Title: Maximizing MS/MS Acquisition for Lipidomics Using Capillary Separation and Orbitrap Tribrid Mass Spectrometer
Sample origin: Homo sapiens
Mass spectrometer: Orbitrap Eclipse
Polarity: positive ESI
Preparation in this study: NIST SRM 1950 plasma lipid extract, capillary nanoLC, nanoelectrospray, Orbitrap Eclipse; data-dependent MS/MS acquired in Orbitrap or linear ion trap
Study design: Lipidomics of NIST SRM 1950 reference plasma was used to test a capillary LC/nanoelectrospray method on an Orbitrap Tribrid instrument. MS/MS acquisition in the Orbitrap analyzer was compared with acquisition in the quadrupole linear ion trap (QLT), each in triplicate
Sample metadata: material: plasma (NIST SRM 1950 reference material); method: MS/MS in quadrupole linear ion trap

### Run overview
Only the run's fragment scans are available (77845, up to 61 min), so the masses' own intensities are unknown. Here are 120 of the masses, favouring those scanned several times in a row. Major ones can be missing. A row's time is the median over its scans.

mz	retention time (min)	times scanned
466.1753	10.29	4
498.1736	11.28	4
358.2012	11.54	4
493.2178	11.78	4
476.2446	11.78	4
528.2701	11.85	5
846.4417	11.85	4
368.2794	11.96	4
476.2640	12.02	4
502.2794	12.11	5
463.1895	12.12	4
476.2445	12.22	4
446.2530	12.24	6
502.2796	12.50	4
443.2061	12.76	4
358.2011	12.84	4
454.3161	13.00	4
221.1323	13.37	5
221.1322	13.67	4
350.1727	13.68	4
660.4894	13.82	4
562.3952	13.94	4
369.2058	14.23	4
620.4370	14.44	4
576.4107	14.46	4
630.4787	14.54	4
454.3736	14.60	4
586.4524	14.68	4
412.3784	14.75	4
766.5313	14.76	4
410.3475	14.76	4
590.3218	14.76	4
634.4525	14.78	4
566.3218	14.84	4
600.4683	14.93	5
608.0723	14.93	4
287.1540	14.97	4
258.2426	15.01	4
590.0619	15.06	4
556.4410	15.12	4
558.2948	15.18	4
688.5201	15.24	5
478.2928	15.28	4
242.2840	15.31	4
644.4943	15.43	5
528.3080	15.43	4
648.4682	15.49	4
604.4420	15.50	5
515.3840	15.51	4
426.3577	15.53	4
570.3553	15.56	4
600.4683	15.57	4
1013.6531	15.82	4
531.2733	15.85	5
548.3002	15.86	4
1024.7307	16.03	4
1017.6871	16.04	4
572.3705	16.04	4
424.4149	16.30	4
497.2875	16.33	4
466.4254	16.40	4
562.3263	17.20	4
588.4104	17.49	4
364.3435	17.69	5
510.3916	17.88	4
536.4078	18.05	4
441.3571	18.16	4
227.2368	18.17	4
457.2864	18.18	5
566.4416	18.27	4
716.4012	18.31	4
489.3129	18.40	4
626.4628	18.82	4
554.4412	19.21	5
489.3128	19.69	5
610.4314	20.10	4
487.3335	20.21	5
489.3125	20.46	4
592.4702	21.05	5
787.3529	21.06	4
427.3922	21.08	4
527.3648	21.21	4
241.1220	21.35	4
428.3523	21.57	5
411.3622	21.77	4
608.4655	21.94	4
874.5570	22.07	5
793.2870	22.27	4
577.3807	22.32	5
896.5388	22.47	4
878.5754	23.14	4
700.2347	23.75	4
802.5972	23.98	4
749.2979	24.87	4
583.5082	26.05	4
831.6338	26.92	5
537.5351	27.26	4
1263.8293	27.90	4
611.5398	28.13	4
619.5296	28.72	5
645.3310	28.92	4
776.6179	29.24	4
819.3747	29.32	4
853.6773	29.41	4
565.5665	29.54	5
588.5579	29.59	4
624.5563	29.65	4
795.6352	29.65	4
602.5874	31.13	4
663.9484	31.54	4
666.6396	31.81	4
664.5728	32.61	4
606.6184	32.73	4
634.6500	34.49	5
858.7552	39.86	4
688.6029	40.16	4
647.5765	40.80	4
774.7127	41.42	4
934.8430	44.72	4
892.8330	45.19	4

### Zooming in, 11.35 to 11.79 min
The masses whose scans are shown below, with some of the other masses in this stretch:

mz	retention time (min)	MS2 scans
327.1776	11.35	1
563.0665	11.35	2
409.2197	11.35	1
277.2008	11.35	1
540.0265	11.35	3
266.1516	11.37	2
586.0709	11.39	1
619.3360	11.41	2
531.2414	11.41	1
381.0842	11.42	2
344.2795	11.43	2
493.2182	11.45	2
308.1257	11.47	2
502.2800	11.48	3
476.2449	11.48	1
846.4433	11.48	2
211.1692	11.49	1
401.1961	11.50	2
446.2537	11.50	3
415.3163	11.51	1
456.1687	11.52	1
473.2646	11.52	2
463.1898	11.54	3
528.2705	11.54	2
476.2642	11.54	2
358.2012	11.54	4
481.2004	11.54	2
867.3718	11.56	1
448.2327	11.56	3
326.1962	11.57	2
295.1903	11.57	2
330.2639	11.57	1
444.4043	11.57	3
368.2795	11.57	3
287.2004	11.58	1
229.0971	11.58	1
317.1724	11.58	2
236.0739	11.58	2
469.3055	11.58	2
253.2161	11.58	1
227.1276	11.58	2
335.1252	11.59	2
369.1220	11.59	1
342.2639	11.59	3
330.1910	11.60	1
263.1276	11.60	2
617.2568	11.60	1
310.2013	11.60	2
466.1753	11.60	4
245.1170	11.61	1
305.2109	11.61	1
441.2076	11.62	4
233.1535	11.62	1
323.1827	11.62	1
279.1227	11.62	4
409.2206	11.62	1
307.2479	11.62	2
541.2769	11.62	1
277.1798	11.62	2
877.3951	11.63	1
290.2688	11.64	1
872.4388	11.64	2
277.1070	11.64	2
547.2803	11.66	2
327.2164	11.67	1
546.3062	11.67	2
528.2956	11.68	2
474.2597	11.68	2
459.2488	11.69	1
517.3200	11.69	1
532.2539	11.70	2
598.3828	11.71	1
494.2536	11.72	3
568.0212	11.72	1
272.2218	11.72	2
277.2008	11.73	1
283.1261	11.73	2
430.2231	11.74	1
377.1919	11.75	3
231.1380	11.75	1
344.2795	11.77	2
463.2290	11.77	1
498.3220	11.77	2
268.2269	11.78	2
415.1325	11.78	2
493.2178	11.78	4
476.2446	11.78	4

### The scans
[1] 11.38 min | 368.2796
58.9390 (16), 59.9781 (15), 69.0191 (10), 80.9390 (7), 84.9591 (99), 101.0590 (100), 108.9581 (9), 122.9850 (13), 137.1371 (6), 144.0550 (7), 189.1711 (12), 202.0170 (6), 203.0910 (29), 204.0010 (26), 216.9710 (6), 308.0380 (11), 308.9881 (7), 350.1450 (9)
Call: Ion formula C21H38NO4+; adduct and structure open.

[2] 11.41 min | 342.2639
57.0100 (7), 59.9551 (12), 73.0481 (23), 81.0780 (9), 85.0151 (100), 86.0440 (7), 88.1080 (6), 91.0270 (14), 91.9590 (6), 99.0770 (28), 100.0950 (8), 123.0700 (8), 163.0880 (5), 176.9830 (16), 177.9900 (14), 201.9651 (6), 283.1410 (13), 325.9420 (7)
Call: Best ion formula, uncertain: C19H36NO4+. (p = 0.69)

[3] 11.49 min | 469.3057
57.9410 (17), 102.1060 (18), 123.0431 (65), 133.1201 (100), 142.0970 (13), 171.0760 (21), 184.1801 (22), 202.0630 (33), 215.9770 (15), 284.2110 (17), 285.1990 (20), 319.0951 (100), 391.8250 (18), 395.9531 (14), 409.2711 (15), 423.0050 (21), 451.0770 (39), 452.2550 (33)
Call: Best ion formula, uncertain: C28H41N2O4+.

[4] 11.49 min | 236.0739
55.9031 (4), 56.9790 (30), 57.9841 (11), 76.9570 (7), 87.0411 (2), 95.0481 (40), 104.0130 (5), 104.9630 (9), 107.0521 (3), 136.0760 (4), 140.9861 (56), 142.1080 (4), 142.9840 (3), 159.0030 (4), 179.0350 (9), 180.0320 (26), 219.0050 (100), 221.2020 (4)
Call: Ion formula C12H14NO2S+; adduct and structure open. A better scan would help confirm this. Much of the strong signal is not assigned to this ion.

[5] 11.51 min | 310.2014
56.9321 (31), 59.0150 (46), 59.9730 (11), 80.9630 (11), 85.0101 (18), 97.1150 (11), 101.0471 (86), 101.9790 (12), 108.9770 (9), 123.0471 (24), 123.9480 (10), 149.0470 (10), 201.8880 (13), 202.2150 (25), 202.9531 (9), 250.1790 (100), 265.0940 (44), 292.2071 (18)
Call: Ion formula C17H28NO4+; adduct and structure open.

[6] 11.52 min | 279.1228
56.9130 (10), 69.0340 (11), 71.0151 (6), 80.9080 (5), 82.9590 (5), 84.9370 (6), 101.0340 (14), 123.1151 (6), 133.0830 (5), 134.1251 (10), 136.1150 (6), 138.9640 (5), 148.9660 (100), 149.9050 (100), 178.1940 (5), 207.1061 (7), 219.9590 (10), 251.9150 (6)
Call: Ion formula C15H19O5+; adduct and structure open. A better scan would help confirm this. Much of the strong signal is not assigned to this ion.

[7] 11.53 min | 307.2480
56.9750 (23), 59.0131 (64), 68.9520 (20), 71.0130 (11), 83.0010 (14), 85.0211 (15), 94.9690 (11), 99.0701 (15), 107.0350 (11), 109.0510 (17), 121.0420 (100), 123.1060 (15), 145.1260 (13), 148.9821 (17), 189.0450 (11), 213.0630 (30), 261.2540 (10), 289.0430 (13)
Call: Best ion formula, uncertain: C16H35O5+. This spectrum alone may not be enough to confirm it.

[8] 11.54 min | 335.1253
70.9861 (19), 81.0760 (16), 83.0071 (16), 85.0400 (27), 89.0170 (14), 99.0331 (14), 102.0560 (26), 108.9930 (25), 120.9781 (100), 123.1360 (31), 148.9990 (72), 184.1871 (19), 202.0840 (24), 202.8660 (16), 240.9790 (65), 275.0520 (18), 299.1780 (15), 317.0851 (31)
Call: Not annotated.

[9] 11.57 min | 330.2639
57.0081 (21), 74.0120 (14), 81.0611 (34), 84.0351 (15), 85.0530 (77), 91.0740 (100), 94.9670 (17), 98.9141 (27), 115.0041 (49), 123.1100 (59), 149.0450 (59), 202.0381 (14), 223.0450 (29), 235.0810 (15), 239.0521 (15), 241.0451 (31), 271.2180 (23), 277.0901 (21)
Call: Best ion formula, uncertain: C18H36NO4+. Much of the strong signal is not assigned to this ion.

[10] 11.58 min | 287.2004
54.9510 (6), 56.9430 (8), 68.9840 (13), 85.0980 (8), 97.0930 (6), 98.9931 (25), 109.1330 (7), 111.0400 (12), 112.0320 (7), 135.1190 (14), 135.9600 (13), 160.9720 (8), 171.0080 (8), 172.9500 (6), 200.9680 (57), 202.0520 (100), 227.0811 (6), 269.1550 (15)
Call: Best ion formula, uncertain: C19H27O2+. Another ion of the same compound would help confirm this. Much of the strong signal is not assigned to this ion.

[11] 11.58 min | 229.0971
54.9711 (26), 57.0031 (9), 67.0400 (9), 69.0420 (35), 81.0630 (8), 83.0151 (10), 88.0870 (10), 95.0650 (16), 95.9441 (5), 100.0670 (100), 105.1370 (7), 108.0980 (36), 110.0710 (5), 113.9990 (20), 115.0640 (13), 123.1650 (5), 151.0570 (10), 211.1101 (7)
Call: No confident match or formula.

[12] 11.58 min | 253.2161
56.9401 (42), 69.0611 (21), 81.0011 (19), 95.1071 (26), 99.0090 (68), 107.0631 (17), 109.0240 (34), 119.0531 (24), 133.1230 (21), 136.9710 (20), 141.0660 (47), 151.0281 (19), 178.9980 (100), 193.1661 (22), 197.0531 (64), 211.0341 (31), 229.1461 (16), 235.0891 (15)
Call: Unknown.

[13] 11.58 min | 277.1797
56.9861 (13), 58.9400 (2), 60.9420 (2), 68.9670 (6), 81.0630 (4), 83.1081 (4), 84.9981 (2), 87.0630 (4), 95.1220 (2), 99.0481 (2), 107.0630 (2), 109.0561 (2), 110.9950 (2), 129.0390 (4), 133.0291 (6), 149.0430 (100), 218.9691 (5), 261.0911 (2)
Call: Best ion formula, uncertain: C17H25O3+. Another ion of the same compound would help confirm this. Much of the strong signal is not assigned to this ion.

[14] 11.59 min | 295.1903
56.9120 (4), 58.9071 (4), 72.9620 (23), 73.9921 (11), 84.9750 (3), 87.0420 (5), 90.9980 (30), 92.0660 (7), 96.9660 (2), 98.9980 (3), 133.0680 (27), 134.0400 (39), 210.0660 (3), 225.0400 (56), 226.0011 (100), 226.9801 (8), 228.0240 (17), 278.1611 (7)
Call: Best ion formula, uncertain: C17H27O4+. A better scan would help confirm this. Much of the strong signal is not assigned to this ion.

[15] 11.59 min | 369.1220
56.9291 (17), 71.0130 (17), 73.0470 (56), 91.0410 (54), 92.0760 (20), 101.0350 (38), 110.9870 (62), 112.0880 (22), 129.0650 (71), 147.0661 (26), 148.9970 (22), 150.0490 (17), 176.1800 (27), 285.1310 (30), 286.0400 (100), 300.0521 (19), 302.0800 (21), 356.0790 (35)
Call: No confident match or formula.

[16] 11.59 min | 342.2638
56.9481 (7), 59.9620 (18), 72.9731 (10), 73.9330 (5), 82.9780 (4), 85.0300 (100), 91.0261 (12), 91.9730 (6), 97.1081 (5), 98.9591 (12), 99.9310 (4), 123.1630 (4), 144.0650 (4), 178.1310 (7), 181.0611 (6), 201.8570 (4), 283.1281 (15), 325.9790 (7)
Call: Ion formula C19H36NO4+; adduct and structure open. A better scan would help confirm this. Much of the strong signal is not assigned to this ion.

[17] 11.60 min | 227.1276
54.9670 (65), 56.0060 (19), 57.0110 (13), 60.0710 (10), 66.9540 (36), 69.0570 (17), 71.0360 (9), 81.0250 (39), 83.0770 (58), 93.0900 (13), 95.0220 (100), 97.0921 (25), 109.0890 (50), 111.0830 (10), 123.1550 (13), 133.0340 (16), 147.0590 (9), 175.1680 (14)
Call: Ion formula C12H19O4+; adduct and structure open. A better scan would help confirm this. Much of the strong signal is not assigned to this ion.

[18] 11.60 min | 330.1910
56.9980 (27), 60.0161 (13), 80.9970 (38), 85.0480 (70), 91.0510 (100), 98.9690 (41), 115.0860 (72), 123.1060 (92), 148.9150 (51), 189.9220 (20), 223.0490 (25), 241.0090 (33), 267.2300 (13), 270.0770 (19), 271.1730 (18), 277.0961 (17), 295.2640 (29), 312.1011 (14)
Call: Unknown.

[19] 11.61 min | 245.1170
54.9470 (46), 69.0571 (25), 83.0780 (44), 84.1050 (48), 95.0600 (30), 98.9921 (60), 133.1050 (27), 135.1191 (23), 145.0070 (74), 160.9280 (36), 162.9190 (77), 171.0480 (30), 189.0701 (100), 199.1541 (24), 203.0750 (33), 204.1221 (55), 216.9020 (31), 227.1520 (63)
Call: No annotation.

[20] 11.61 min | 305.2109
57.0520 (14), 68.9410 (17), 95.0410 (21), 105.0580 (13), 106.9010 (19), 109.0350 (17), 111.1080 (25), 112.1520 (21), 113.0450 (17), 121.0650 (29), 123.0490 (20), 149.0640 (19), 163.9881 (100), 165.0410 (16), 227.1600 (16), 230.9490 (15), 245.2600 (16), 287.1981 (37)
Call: Best ion formula, uncertain: C19H29O3+.

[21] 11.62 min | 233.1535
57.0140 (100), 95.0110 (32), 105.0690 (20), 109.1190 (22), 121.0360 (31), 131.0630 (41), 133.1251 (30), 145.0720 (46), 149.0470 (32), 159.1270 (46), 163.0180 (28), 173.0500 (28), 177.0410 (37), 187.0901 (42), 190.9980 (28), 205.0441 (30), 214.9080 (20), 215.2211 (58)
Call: Best ion formula, uncertain: C15H21O2+. Much of the strong signal is not assigned to this ion.

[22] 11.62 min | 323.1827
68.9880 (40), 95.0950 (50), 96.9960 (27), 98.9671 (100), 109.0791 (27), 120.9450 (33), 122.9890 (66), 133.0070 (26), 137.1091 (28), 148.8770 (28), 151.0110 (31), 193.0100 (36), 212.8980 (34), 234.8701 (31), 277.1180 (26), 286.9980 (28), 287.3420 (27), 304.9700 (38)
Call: Best ion formula, uncertain: C16H28NaO5+. Another ion of the same compound would help confirm this.

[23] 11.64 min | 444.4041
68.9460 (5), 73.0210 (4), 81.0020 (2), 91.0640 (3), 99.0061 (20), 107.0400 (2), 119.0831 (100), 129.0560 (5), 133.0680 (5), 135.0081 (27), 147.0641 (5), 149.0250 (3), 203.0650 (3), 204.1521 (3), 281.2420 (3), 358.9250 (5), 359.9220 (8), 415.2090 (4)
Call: Best ion formula, uncertain: C26H54NO4+. Another ion of the same compound would help confirm this. Much of the strong signal is not assigned to this ion.

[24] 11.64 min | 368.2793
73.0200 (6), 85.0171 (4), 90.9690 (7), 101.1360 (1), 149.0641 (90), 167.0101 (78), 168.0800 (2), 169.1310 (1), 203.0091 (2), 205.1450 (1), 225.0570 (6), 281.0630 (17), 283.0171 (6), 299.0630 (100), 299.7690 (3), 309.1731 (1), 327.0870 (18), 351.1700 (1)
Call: Ion formula C21H38NO4+; adduct and structure open. A better scan would help confirm this. Much of the strong signal is not assigned to this ion.

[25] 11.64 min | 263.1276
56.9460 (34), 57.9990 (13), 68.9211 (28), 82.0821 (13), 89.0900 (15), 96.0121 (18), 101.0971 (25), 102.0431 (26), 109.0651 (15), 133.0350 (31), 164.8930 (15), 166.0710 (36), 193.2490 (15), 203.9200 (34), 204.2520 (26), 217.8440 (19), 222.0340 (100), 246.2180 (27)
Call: Best ion formula, uncertain: C15H19O4+. Much of the strong signal is not assigned to this ion.

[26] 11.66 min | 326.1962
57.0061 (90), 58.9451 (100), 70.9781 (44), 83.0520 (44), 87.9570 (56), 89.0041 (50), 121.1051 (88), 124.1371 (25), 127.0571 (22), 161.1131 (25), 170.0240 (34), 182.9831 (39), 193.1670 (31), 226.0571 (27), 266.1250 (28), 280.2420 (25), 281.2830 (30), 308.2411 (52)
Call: Best ion formula, uncertain: C17H28NO5+. Much of the strong signal is not assigned to this ion.

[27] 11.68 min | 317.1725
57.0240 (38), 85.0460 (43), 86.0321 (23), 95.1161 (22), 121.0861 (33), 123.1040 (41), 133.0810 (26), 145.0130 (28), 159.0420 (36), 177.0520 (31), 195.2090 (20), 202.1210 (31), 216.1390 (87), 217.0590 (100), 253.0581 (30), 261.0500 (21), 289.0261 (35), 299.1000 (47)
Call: Best ion formula, uncertain: C17H26NaO4+.

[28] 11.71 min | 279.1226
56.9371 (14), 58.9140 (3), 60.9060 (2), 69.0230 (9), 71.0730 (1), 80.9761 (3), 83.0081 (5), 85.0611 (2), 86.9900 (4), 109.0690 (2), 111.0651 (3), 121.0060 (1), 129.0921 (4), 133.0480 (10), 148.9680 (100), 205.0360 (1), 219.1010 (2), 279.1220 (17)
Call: Ion formula C15H19O5+; adduct and structure open. A better scan would help confirm this. Much of the strong signal is not assigned to this ion.

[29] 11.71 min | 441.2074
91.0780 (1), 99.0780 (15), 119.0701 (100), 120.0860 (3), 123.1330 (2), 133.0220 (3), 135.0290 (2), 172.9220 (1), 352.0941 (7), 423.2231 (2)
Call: Tentative formulas, best first: C17H33N2O11+ 0.17.

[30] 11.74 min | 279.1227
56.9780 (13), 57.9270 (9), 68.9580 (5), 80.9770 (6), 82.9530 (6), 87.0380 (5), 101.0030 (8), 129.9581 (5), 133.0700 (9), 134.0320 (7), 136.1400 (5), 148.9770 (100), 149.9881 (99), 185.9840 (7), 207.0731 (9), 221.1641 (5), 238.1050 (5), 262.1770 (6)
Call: Ion formula C15H19O5+; adduct and structure open. A better scan would help confirm this. Much of the strong signal is not assigned to this ion.

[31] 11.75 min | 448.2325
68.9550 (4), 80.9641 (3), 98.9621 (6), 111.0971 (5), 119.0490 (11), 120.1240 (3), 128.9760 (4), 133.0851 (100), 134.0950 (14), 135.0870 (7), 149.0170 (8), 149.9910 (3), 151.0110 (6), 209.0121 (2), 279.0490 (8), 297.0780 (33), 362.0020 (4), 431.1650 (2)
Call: C24H34NO7+; most likely C24H30O7 as [M+NH4]+. No structure assigned. A better scan would help confirm this. (p = 0.71).
Annotated peaks:
119.0490 C8H7O+
279.0490 C13H11O7+ loss of C11H23N

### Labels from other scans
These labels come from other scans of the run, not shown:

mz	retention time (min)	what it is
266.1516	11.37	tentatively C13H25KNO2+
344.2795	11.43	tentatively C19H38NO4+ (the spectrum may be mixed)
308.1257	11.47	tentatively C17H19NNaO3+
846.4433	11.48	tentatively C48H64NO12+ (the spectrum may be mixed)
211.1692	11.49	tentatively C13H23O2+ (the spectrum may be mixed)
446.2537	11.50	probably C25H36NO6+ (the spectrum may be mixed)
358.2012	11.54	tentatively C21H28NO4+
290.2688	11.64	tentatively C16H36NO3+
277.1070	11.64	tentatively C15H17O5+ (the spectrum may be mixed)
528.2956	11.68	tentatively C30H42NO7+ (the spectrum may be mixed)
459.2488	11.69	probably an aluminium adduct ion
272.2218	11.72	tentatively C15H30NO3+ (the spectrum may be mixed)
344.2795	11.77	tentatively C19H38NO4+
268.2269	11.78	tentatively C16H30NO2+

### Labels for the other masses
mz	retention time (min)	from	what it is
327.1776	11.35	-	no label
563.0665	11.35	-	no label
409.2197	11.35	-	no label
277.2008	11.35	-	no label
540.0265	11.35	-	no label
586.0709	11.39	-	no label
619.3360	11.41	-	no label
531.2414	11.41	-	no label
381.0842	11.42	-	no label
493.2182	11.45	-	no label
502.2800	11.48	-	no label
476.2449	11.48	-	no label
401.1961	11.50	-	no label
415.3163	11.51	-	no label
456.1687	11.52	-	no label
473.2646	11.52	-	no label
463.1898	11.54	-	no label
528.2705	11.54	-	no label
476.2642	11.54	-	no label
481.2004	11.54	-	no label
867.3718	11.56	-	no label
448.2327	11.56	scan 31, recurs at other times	probably C24H30O7 [M+NH4]+ (perhaps background, or a peak's tail)
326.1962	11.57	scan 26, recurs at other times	tentatively C17H28NO5+ (the spectrum may be mixed) (perhaps background, or a peak's tail)
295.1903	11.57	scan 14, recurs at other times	tentatively C17H27O4+ (the spectrum may be mixed) (perhaps background, or a peak's tail)
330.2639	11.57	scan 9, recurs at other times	tentatively C18H36NO4+ (the spectrum may be mixed) (perhaps background, or a peak's tail)
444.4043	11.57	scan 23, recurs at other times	tentatively C26H54NO4+ (the spectrum may be mixed) (perhaps background, or a peak's tail)
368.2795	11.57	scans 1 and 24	probably C21H38NO4+
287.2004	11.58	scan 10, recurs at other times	tentatively C19H27O2+ (the spectrum may be mixed) (perhaps background, or a peak's tail)
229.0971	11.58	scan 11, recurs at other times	no label (perhaps background, or a peak's tail)
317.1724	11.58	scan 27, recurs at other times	tentatively C17H26NaO4+ (perhaps background, or a peak's tail)
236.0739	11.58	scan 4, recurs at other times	probably C12H14NO2S+ (the spectrum may be mixed) (perhaps background, or a peak's tail)
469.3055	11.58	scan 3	tentatively C28H41N2O4+
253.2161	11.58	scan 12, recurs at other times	no label (perhaps background, or a peak's tail)
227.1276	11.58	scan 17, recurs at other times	probably C12H19O4+ (the spectrum may be mixed) (perhaps background, or a peak's tail)
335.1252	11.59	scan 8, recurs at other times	no label (perhaps background, or a peak's tail)
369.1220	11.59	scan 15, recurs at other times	no label (perhaps background, or a peak's tail)
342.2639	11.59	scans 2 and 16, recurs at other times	tentatively C19H36NO4+ (perhaps background, or a peak's tail)
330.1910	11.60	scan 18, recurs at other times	no label (perhaps background, or a peak's tail)
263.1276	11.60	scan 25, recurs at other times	tentatively C15H19O4+ (the spectrum may be mixed) (perhaps background, or a peak's tail)
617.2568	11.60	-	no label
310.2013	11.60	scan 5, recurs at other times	probably C17H28NO4+ (perhaps background, or a peak's tail)
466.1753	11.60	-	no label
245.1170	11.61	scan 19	no label
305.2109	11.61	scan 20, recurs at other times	tentatively C19H29O3+ (perhaps background, or a peak's tail)
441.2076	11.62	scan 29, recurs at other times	no label (perhaps background, or a peak's tail)
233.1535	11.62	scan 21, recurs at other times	tentatively C15H21O2+ (the spectrum may be mixed) (perhaps background, or a peak's tail)
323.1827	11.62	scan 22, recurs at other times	tentatively C16H28NaO5+ (perhaps background, or a peak's tail)
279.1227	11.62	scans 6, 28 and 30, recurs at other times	probably C15H19O5+ (the spectrum may be mixed) (perhaps background, or a peak's tail)
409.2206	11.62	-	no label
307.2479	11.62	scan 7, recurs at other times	tentatively C16H35O5+ (perhaps background, or a peak's tail)
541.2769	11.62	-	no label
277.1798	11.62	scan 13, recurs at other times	tentatively C17H25O3+ (the spectrum may be mixed) (perhaps background, or a peak's tail)
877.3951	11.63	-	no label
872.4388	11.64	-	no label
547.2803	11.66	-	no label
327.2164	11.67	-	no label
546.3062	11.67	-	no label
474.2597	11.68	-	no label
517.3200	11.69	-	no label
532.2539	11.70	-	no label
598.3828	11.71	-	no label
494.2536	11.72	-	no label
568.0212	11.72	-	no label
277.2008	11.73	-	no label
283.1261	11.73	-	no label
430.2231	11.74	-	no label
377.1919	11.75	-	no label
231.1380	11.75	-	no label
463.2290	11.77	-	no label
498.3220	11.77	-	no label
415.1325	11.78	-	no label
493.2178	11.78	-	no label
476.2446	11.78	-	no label